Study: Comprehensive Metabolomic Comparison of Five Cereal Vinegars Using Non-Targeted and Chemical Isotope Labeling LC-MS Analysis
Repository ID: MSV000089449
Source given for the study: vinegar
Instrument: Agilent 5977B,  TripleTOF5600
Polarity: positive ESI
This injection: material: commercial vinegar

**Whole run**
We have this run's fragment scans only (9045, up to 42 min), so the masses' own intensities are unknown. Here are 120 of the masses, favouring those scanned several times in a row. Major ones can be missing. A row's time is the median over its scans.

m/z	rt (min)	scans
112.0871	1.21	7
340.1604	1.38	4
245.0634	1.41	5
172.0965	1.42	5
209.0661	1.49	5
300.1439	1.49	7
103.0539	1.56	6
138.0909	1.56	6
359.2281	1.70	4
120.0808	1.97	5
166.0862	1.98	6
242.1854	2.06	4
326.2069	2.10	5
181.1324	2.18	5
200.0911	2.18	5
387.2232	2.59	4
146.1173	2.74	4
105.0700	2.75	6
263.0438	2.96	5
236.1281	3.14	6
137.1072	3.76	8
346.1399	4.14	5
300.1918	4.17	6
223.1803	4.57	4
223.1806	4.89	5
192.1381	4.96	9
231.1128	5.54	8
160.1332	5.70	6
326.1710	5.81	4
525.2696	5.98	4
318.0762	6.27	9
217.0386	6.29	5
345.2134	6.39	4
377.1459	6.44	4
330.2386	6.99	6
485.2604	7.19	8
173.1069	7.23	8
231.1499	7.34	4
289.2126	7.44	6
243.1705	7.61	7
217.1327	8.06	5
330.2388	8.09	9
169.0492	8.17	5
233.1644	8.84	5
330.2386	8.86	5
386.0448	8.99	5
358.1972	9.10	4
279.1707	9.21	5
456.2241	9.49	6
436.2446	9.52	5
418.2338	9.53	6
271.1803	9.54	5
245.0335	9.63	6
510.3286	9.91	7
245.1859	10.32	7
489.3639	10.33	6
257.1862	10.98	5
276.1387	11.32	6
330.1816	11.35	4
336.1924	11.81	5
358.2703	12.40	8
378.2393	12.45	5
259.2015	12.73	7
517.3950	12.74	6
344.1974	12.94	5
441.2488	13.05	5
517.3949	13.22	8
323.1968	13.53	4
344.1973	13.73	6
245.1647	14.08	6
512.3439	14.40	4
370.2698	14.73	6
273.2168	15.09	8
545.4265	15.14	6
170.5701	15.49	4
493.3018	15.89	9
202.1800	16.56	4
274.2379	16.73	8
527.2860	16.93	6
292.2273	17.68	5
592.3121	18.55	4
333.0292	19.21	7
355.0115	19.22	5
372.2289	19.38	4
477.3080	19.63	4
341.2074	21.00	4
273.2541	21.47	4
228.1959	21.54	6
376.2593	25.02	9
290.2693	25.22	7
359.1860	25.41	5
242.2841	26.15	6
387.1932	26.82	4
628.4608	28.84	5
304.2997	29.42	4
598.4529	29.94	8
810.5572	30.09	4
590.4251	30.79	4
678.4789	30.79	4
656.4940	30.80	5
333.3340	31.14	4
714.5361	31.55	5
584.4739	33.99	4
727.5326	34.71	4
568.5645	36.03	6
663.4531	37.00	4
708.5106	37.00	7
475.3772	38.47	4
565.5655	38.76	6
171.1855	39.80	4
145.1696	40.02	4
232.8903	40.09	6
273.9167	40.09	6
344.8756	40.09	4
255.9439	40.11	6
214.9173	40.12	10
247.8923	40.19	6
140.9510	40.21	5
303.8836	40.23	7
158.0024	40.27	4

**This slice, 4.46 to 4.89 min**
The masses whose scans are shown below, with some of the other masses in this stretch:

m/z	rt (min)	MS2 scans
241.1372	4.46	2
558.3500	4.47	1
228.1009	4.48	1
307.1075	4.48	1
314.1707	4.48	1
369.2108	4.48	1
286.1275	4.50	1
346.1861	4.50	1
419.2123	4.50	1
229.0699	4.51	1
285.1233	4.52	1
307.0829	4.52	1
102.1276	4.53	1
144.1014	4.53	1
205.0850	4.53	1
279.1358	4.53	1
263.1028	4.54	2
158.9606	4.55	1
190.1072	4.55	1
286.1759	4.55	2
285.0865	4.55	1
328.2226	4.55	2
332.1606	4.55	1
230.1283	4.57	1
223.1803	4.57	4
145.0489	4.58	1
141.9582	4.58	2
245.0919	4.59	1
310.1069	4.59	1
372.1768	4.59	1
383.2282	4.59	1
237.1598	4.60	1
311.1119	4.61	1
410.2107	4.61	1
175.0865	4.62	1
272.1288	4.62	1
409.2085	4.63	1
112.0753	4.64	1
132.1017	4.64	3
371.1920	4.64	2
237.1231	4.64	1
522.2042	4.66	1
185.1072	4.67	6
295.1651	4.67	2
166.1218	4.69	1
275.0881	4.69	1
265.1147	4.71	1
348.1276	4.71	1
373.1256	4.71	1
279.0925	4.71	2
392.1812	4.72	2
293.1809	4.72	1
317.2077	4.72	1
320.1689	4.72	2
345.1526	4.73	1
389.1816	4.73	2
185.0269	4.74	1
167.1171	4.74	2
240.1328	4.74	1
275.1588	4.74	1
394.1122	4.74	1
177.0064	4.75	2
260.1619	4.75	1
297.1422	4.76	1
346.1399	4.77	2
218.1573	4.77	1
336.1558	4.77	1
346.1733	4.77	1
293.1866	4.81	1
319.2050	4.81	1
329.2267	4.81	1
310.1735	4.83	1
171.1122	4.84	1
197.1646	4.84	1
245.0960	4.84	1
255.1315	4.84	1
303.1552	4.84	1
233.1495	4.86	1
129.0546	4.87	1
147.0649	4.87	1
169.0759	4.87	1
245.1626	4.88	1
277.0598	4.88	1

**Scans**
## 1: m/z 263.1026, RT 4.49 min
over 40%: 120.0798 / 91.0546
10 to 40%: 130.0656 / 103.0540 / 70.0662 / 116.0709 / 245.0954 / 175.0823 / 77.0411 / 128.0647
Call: The ion is C13H15N2O4+. Class: Carboxylic acids and derivatives. This scan alone may not settle the call.
Annotated peaks: 70.0662: C4H8N+; 91.0546: C7H7+; 103.0540: C8H7+; 116.0709: C5H10NO2+; 130.0656: C9H8N+

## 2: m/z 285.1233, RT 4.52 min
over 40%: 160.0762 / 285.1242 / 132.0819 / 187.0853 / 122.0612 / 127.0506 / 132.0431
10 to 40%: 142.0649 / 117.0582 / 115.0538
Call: Ion C16H17N2O3+, likely [M+H]+ of C16H16N2O3; structure open.
Annotated peaks: 115.0538: C9H7+; 117.0582: C8H7N+•; 122.0612: C7H8NO+; 127.0506: C5H7N2O2+; 132.0819: C9H10N+; 142.0649: C10H8N+; 160.0762: C10H10NO+; 285.1242: C16H17N2O3+ precursor

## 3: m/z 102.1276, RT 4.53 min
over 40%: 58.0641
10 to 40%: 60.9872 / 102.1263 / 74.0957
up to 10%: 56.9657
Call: Ion C6H16N+, likely [M+H]+ of C6H15N; structure open.
Annotated peaks: 58.0641: C3H8N+ loss of C3H8; 74.0957: C4H12N+ loss of C2H4
Candidates, with the chance of each: Triethylamine, CCN(CC)CC as [M+H]+ 23%; hexylamine, CCCCCCN as [M+H]+ 12%; diethyl(dimethyl)azanium, CC[N+](C)(C)CC as [M]+ 5%; not listed 60%

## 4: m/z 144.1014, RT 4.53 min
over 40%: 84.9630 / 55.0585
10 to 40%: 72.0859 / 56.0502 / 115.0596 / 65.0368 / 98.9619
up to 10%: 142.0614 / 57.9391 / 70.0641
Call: Ion formula probably C7H14NO2+. Some main peaks are unassigned, so the spectrum may be mixed.

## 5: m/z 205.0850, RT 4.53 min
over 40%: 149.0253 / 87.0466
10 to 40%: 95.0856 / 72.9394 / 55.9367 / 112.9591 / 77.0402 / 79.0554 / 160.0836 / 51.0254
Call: Ion formula probably C12H13O3+. This spectrum alone may not be enough to confirm it. Some main peaks are unassigned, so the spectrum may be mixed.

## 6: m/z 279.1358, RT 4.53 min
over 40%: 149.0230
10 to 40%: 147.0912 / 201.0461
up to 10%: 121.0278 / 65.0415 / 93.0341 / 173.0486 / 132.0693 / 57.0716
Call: Ion formula probably C14H19N2O4+.
Annotated peaks: 93.0341: C6H5O+; 121.0278: C7H5O2+; 147.0912: C9H11N2+; 149.0230: C8H5O3+

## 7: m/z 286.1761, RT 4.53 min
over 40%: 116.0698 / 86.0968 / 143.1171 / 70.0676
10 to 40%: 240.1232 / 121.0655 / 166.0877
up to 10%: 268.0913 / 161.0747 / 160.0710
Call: [M+H]+ of C13H23N3O4; a weak lead is Gly-Ile-Pro, CCC(C)C(NC(=O)CN)C(=O)N1CCCC1C(=O)O or something close to it.
Annotated peaks: 86.0968: C5H12N+; 116.0698: C5H10NO2+; 121.0655: C8H9O+; 143.1171: C7H15N2O+; 160.0710: C5H10N3O3+; 166.0877: C9H12NO2+; 240.1232: C12H18NO4+ loss of CH6N2
Candidates for C13H23N3O4 [M+H]+, with the chance of each: Gly-Ile-Pro, CCC(C)C(NC(=O)CN)C(=O)N1CCCC1C(=O)O 37%; Gly-Leu-Pro, CC(C)CC(NC(=O)CN)C(=O)N1CCCC1C(=O)O 4%; not listed 59%

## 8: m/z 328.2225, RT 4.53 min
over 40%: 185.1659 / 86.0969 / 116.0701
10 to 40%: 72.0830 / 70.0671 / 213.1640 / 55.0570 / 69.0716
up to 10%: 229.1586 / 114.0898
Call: Ion C16H30N3O4+, likely [M+H]+ of C16H29N3O4; structure open. Class: Carboxylic acids and derivatives.
Annotated peaks: 86.0969: C5H12N+; 116.0701: C5H10NO2+; 185.1659: C10H21N2O+
Candidates for C16H29N3O4 [M+H]+, with the chance of each: Ile-Val-Pro, CCC(C)C(N)C(=O)NC(C(=O)N1CCCC1C(=O)O)C(C)C 10%; Val-Ile-Pro, CCC(C)C(NC(=O)C(N)C(C)C)C(=O)N1CCCC1C(=O)O 8%; Leu-Val-Pro, CC(C)CC(N)C(=O)NC(C(=O)N1CCCC1C(=O)O)C(C)C 6%; Val-Leu-Pro, CC(C)CC(NC(=O)C(N)C(C)C)C(=O)N1CCCC1C(=O)O 4%; not listed 72%

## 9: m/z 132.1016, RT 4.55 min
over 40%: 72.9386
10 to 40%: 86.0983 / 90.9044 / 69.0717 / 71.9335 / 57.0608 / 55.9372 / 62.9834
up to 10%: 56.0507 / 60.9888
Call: The ion is C6H14NO2+. Some main peaks are unassigned, so the spectrum may be mixed.

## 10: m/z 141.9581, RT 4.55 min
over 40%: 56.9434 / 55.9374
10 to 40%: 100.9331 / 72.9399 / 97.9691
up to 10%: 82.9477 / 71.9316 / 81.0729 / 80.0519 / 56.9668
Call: Likely inorganic or metal-containing ion.

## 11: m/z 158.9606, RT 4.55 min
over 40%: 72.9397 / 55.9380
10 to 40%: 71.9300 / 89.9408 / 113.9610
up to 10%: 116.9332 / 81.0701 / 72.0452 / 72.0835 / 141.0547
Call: Likely inorganic or metal-containing ion.

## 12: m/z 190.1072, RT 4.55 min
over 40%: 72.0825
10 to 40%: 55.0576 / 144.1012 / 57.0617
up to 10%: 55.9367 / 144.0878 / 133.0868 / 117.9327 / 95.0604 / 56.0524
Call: Ion formula probably C8H16NO4+. This spectrum alone may not be enough to confirm it. Some main peaks are unassigned, so the spectrum may be mixed.

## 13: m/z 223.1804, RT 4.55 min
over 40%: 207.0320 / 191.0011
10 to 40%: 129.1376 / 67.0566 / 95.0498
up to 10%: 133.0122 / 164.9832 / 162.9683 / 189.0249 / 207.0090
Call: Ion C13H23N2O+, likely [M+H]+ of C13H22N2O; structure open. Some main peaks are unassigned, so the spectrum may be mixed.

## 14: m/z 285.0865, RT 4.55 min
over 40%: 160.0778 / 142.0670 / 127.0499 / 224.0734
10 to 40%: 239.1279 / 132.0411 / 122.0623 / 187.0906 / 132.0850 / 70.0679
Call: Ion formula probably C13H14N2NaO4+. This ion alone may not settle the call. Some main peaks are unassigned, so the spectrum may be mixed.

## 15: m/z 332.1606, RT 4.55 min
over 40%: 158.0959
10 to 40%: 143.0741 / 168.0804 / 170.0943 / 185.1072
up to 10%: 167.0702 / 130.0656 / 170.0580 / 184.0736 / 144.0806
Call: Ion C17H22N3O4+, likely [M+H]+ of C17H21N3O4; structure open.
Annotated peaks: 130.0656: C9H8N+; 143.0741: C10H9N+•; 144.0806: C10H10N+; 158.0959: C11H12N+; 167.0702: C9H11O3+; 168.0804: C12H10N+; 185.1072: C12H13N2+
Candidates for C17H21N3O4 [M+H]+, with the chance of each: CC1NC(C(=O)NC(C(=O)O)C(C)O)Cc2c1[nH]c1ccccc21 (in silico) 20%; not listed 80%

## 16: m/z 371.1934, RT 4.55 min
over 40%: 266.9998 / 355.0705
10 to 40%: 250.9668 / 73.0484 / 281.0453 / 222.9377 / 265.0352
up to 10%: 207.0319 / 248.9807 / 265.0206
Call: Likely siloxane background ion.

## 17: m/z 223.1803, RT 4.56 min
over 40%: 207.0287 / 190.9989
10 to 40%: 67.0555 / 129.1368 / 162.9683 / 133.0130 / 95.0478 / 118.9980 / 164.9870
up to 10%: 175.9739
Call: Ion C13H23N2O+, likely [M+H]+ of C13H22N2O; structure open. Some main peaks are unassigned, so the spectrum may be mixed.

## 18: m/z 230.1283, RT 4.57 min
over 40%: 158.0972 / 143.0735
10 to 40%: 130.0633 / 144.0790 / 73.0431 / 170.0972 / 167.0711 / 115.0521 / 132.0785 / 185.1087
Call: Ion C13H16N3O+, likely [M+H]+ of C13H15N3O; structure open.
Annotated peaks: 143.0735: C10H9N+•; 158.0972: C11H12N+ loss of C2H4N2O; 170.0972: C12H12N+ loss of CH4N2O; 185.1087: C12H13N2+ loss of CH3NO
Candidates for C13H15N3O [M+H]+, with the chance of each: CC1NC(C(N)=O)Cc2c1[nH]c1ccccc21 10%; 6-amino-6,7,8,9-tetrahydro-5H-carbazole-3-carboxamide, NC(=O)c1ccc2[nH]c3c(c2c1)CC(N)CC3 4%; not listed 86%

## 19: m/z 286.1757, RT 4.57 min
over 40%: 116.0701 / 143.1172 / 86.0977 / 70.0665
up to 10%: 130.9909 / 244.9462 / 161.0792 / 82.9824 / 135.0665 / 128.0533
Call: [M+H]+ of C13H23N3O4; a weak lead is Gly-Ile-Pro, CCC(C)C(NC(=O)CN)C(=O)N1CCCC1C(=O)O or something close to it.
Annotated peaks: 86.0977: C5H12N+; 116.0701: C5H10NO2+; 143.1172: C7H15N2O+
Candidates for C13H23N3O4 [M+H]+, with the chance of each: Gly-Ile-Pro, CCC(C)C(NC(=O)CN)C(=O)N1CCCC1C(=O)O 37%; Gly-Leu-Pro, CC(C)CC(NC(=O)CN)C(=O)N1CCCC1C(=O)O 4%; not listed 59%

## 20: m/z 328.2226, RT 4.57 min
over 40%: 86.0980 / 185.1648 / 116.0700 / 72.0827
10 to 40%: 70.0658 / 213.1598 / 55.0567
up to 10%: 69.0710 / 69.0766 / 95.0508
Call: The ion is C16H30N3O4+. Class: Carboxylic acids and derivatives.
Annotated peaks: 70.0658: C4H8N+; 116.0700: C5H10NO2+; 185.1648: C10H21N2O+; 213.1598: C11H21N2O2+

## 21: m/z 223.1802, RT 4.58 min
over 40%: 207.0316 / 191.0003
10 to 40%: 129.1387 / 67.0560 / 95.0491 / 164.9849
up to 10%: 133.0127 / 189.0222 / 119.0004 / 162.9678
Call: Ion C13H23N2O+, likely [M+H]+ of C13H22N2O; structure open. Some main peaks are unassigned, so the spectrum may be mixed.

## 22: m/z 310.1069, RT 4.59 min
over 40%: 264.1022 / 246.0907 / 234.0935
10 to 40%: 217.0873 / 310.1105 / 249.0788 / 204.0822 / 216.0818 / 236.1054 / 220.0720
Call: Ion C18H16NO4+, likely [M+H]+ of C18H15NO4; structure open.
Annotated peaks: 204.0822: C15H10N+; 216.0818: C16H10N+ loss of C2H6O4; 217.0873: C13H13O3+ loss of C5H3NO; 220.0720: C12H12O4+•; 234.0935: C16H12NO+ loss of C2H4O3; 246.0907: C17H12NO+ loss of CH2O2 + H2O; 249.0788: C16H11NO2+•; 264.1022: C17H14NO2+ loss of CH2O2; 310.1105: C18H16NO4+ precursor

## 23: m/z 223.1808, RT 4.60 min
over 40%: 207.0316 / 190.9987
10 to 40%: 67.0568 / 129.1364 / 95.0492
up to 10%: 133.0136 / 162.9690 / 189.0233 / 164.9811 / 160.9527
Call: Ion C13H23N2O+, likely [M+H]+ of C13H22N2O; structure open. Some main peaks are unassigned, so the spectrum may be mixed.

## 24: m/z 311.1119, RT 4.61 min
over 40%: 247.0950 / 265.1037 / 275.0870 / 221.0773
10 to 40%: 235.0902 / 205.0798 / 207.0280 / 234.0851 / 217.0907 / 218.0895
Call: Ion formula probably C18H16NO4+. What was isolated is the M+1 isotope of that ion.

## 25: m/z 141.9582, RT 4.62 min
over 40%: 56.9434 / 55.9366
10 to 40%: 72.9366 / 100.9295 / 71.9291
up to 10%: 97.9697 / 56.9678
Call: Likely inorganic or metal-containing ion.

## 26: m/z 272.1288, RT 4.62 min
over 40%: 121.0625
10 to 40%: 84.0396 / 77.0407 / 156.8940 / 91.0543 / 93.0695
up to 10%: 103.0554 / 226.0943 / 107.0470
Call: Fragments with one fitting formula: 103.0554 C8H7+, 93.0695 C7H9+, 91.0543 C7H7+.

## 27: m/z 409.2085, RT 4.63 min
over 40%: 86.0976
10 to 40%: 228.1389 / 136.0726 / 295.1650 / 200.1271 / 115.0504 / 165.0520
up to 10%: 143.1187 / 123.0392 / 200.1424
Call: Ion formula probably C19H29N4O6+.
Annotated peaks: 86.0976: C5H12N+; 115.0504: C4H7N2O2+; 123.0392: C2H7N2O4+; 136.0726: C3H10N3O3+; 143.1187: C7H15N2O+; 165.0520: C4H9N2O5+; 200.1424: C14H18N+; 228.1389: C15H18NO+; 295.1650: C15H23N2O4+
Candidates for C19H28N4O6 [M+H]+, with the chance of each: Leu-Asn-Tyr, CC(C)CC(N)C(=O)NC(CC(N)=O)C(=O)NC(Cc1ccc(O)cc1)C(=O)O 6%; Ile-Asn-Tyr, CCC(C)C(N)C(=O)NC(CC(N)=O)C(=O)NC(Cc1ccc(O)cc1)C(=O)O 6%; CCC(C)C(NC(=O)CNC(=O)CN)C(=O)NC(Cc1ccc(O)cc1)C(=O)O (in silico) 3%; not listed 85%

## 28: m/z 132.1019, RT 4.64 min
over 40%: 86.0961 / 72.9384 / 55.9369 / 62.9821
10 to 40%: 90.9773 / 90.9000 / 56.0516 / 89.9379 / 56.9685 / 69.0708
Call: [M+H]+ of C6H13NO2; a weak lead is Isoleucine, CCC(C)C(N)C(=O)O or something close to it. Some main peaks are unassigned, so the spectrum may be mixed.

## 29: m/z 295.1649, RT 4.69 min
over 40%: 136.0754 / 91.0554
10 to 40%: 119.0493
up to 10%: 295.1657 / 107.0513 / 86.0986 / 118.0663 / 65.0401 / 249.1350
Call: [M+H]+ of C15H22N2O4: H-Tyr-Leu-OH, CC(C)CC(NC(=O)C(N)Cc1ccc(O)cc1)C(=O)O, or an isomer much like it. Class: Carboxylic acids and derivatives.
Annotated peaks: 91.0554: C7H7+; 119.0493: C8H7O+; 136.0754: C8H10NO+; 295.1657: C15H23N2O4+ precursor
Candidates for C15H22N2O4 [M+H]+, with the chance of each: H-Tyr-Leu-OH, CC(C)CC(NC(=O)C(N)Cc1ccc(O)cc1)C(=O)O 20%; H-Tyr-Ile-OH, CCC(C)C(NC(=O)C(N)Cc1ccc(O)cc1)C(=O)O 9%; not listed 71%

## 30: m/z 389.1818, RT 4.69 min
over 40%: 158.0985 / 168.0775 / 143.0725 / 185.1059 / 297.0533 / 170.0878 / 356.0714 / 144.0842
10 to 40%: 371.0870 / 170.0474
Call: No confident match or formula.

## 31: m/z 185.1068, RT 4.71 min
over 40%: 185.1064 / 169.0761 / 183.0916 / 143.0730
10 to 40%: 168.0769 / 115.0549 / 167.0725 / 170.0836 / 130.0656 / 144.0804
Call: Ion C12H13N2+, likely [M+H]+ of C12H12N2; structure open.
Annotated peaks: 115.0549: C9H7+ loss of C3H6N2; 130.0656: C9H8N+ loss of C3H5N; 143.0730: C10H9N+•; 144.0804: C10H10N+ loss of C2H3N; 167.0725: C12H9N+•; 169.0761: C11H9N2+ loss of CH4; 170.0836: C11H10N2+•; 185.1064: C12H13N2+ precursor

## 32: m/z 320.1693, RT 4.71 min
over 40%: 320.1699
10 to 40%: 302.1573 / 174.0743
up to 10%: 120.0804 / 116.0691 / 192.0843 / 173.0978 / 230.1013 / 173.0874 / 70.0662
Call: Fragments with one fitting formula: 120.0804 C8H10N+, 70.0662 C4H8N+.

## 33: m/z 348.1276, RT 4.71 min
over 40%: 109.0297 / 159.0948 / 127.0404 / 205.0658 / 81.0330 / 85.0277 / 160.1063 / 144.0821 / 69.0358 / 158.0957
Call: Fragments with one fitting formula: 144.0821 C10H10N+, 109.0297 C6H5O2+.

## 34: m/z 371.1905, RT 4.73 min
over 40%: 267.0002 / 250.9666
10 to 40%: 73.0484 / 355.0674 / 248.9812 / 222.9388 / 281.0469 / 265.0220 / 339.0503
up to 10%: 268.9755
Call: Likely siloxane background ion.

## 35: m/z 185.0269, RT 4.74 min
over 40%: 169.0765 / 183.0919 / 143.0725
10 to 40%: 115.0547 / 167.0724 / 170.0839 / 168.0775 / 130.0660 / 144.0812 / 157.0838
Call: Unassigned.

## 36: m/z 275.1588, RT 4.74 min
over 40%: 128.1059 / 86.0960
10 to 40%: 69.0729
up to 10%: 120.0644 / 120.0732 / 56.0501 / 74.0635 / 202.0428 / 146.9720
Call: Fragments with one fitting formula: 86.0960 C5H12N+, 56.0501 C3H6N+.

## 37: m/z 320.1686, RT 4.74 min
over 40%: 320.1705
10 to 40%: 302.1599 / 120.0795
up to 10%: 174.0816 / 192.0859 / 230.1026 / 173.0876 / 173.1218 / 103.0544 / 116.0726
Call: Mass differences fit H2O to 302.1599. Fragments with one fitting formula: 103.0544 C8H7+.

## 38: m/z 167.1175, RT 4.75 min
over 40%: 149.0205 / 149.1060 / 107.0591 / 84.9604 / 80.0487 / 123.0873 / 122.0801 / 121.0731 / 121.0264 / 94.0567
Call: Ion formula probably C9H15N2O+. This spectrum alone may not be enough to confirm it. Some main peaks are unassigned, so the spectrum may be mixed.

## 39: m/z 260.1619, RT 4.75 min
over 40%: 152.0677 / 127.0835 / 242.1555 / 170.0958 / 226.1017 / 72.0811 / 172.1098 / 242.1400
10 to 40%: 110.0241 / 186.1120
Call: Fragments with one fitting formula: 110.0241 C5H4NO2+, 72.0811 C4H10N+.

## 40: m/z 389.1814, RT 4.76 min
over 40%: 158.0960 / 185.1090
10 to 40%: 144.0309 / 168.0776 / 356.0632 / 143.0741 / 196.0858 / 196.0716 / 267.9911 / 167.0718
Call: Ion formula probably C19H25N4O5+.
Annotated peaks: 143.0741: C10H9N+•; 158.0960: C11H12N+; 168.0776: C7H10N3O2+; 185.1090: C12H13N2+; 196.0716: C8H10N3O3+; 196.0858: C12H10N3+

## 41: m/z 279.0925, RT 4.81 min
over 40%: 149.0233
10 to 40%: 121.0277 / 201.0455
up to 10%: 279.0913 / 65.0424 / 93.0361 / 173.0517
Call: The ion is C18H16OP+. Some main peaks are unassigned, so the spectrum may be mixed.

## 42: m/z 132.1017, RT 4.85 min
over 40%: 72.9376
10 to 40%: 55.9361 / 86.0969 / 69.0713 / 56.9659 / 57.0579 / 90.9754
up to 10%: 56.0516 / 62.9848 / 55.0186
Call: The ion is C6H14NO2+. Some main peaks are unassigned, so the spectrum may be mixed.

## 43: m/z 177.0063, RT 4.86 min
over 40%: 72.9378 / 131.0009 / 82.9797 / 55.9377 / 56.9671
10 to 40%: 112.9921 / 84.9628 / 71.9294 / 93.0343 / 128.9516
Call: Likely inorganic or metal-containing ion.

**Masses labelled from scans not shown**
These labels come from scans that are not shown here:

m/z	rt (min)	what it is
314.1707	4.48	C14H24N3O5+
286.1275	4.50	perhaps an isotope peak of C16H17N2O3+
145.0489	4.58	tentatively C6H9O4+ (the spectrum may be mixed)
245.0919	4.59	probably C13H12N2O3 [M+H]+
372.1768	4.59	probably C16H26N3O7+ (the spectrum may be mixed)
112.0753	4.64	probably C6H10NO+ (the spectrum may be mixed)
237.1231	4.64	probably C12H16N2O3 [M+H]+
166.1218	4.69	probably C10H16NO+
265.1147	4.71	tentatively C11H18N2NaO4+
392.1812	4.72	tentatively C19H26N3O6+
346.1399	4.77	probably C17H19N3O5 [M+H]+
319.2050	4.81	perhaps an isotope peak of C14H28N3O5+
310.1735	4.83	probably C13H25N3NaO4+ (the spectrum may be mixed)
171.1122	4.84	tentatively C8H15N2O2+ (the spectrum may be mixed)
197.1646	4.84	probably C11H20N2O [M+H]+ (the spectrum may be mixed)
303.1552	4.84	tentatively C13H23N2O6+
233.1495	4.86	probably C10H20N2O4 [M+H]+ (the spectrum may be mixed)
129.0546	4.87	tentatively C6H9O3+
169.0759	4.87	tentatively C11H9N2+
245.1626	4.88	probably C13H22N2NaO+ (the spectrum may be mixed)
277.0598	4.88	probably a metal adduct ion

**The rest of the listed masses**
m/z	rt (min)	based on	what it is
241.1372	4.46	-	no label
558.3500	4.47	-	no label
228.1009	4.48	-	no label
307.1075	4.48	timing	probably [M+Na]+ of the molecule that gives 285.1233 (C16H16N2O3)
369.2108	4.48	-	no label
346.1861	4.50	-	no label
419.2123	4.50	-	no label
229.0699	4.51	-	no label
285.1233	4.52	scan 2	probably C16H16N2O3 [M+H]+
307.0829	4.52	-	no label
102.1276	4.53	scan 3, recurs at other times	probably C6H15N [M+H]+ (perhaps background, or a peak's tail)
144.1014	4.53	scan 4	tentatively C7H14NO2+ (the spectrum may be mixed)
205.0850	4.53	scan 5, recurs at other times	tentatively C12H13O3+ (the spectrum may be mixed) (perhaps background, or a peak's tail)
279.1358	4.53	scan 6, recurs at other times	tentatively C14H19N2O4+ (perhaps background, or a peak's tail)
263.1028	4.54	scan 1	probably C13H15N2O4+
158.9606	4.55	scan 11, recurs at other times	probably an inorganic or metal-containing ion (perhaps background, or a peak's tail)
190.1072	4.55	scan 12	tentatively C8H16NO4+ (the spectrum may be mixed)
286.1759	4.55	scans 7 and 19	tentatively Gly-Ile-Pro or an isomer, C13H23N3O4 [M+H]+
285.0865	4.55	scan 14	tentatively C13H14N2NaO4+ (the spectrum may be mixed)
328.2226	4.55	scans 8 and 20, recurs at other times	probably C16H29N3O4 [M+H]+ (perhaps background, or a peak's tail)
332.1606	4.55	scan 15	probably C17H21N3O4 [M+H]+
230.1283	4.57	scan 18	probably C13H15N3O [M+H]+
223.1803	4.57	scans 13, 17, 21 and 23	probably C13H22N2O [M+H]+ (the spectrum may be mixed)
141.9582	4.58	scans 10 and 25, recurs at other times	probably an inorganic or metal-containing ion (perhaps background, or a peak's tail)
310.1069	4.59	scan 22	probably C18H15NO4 [M+H]+
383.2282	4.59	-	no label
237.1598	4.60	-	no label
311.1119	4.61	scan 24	perhaps an isotope peak of C18H16NO4+
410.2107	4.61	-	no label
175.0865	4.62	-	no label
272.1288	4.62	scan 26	no label
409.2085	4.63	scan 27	tentatively C19H29N4O6+
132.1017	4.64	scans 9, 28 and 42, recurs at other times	tentatively Isoleucine or an isomer, C6H13NO2 [M+H]+ (the spectrum may be mixed) (perhaps background, or a peak's tail)
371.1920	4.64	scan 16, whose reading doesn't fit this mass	no label
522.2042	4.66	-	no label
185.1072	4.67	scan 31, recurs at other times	probably C12H12N2 [M+H]+ (perhaps background, or a peak's tail)
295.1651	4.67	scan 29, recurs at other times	H-Tyr-Leu-OH or an isomer, C15H22N2O4 [M+H]+ (perhaps background, or a peak's tail)
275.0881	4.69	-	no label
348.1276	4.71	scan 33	no label
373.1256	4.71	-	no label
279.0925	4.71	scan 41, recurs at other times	probably C18H16OP+ (the spectrum may be mixed) (perhaps background, or a peak's tail)
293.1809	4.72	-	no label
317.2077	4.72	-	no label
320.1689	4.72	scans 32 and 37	no label
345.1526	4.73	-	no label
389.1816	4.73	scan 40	tentatively C19H25N4O5+
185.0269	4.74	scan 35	no label
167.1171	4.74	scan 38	tentatively C9H15N2O+ (the spectrum may be mixed)
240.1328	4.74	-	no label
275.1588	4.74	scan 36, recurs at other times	no label (perhaps background, or a peak's tail)
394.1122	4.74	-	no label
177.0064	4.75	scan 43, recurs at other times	probably an inorganic or metal-containing ion (perhaps background, or a peak's tail)
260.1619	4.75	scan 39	no label
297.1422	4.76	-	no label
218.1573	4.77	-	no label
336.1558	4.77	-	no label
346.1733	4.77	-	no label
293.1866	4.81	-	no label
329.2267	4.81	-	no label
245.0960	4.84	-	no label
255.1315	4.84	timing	probably [M+Na]+ of the molecule that gives 233.1495 (C10H20N2O4)
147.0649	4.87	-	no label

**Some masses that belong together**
- At 4.52 min, 2 masses probably come from one molecule, C16H16N2O3: 285.1233 [M+H]+ and 307.1075 [M+Na]+.
- At 4.86 min, 2 masses probably come from one molecule, C10H20N2O4: 233.1495 [M+H]+ and 255.1315 [M+Na]+.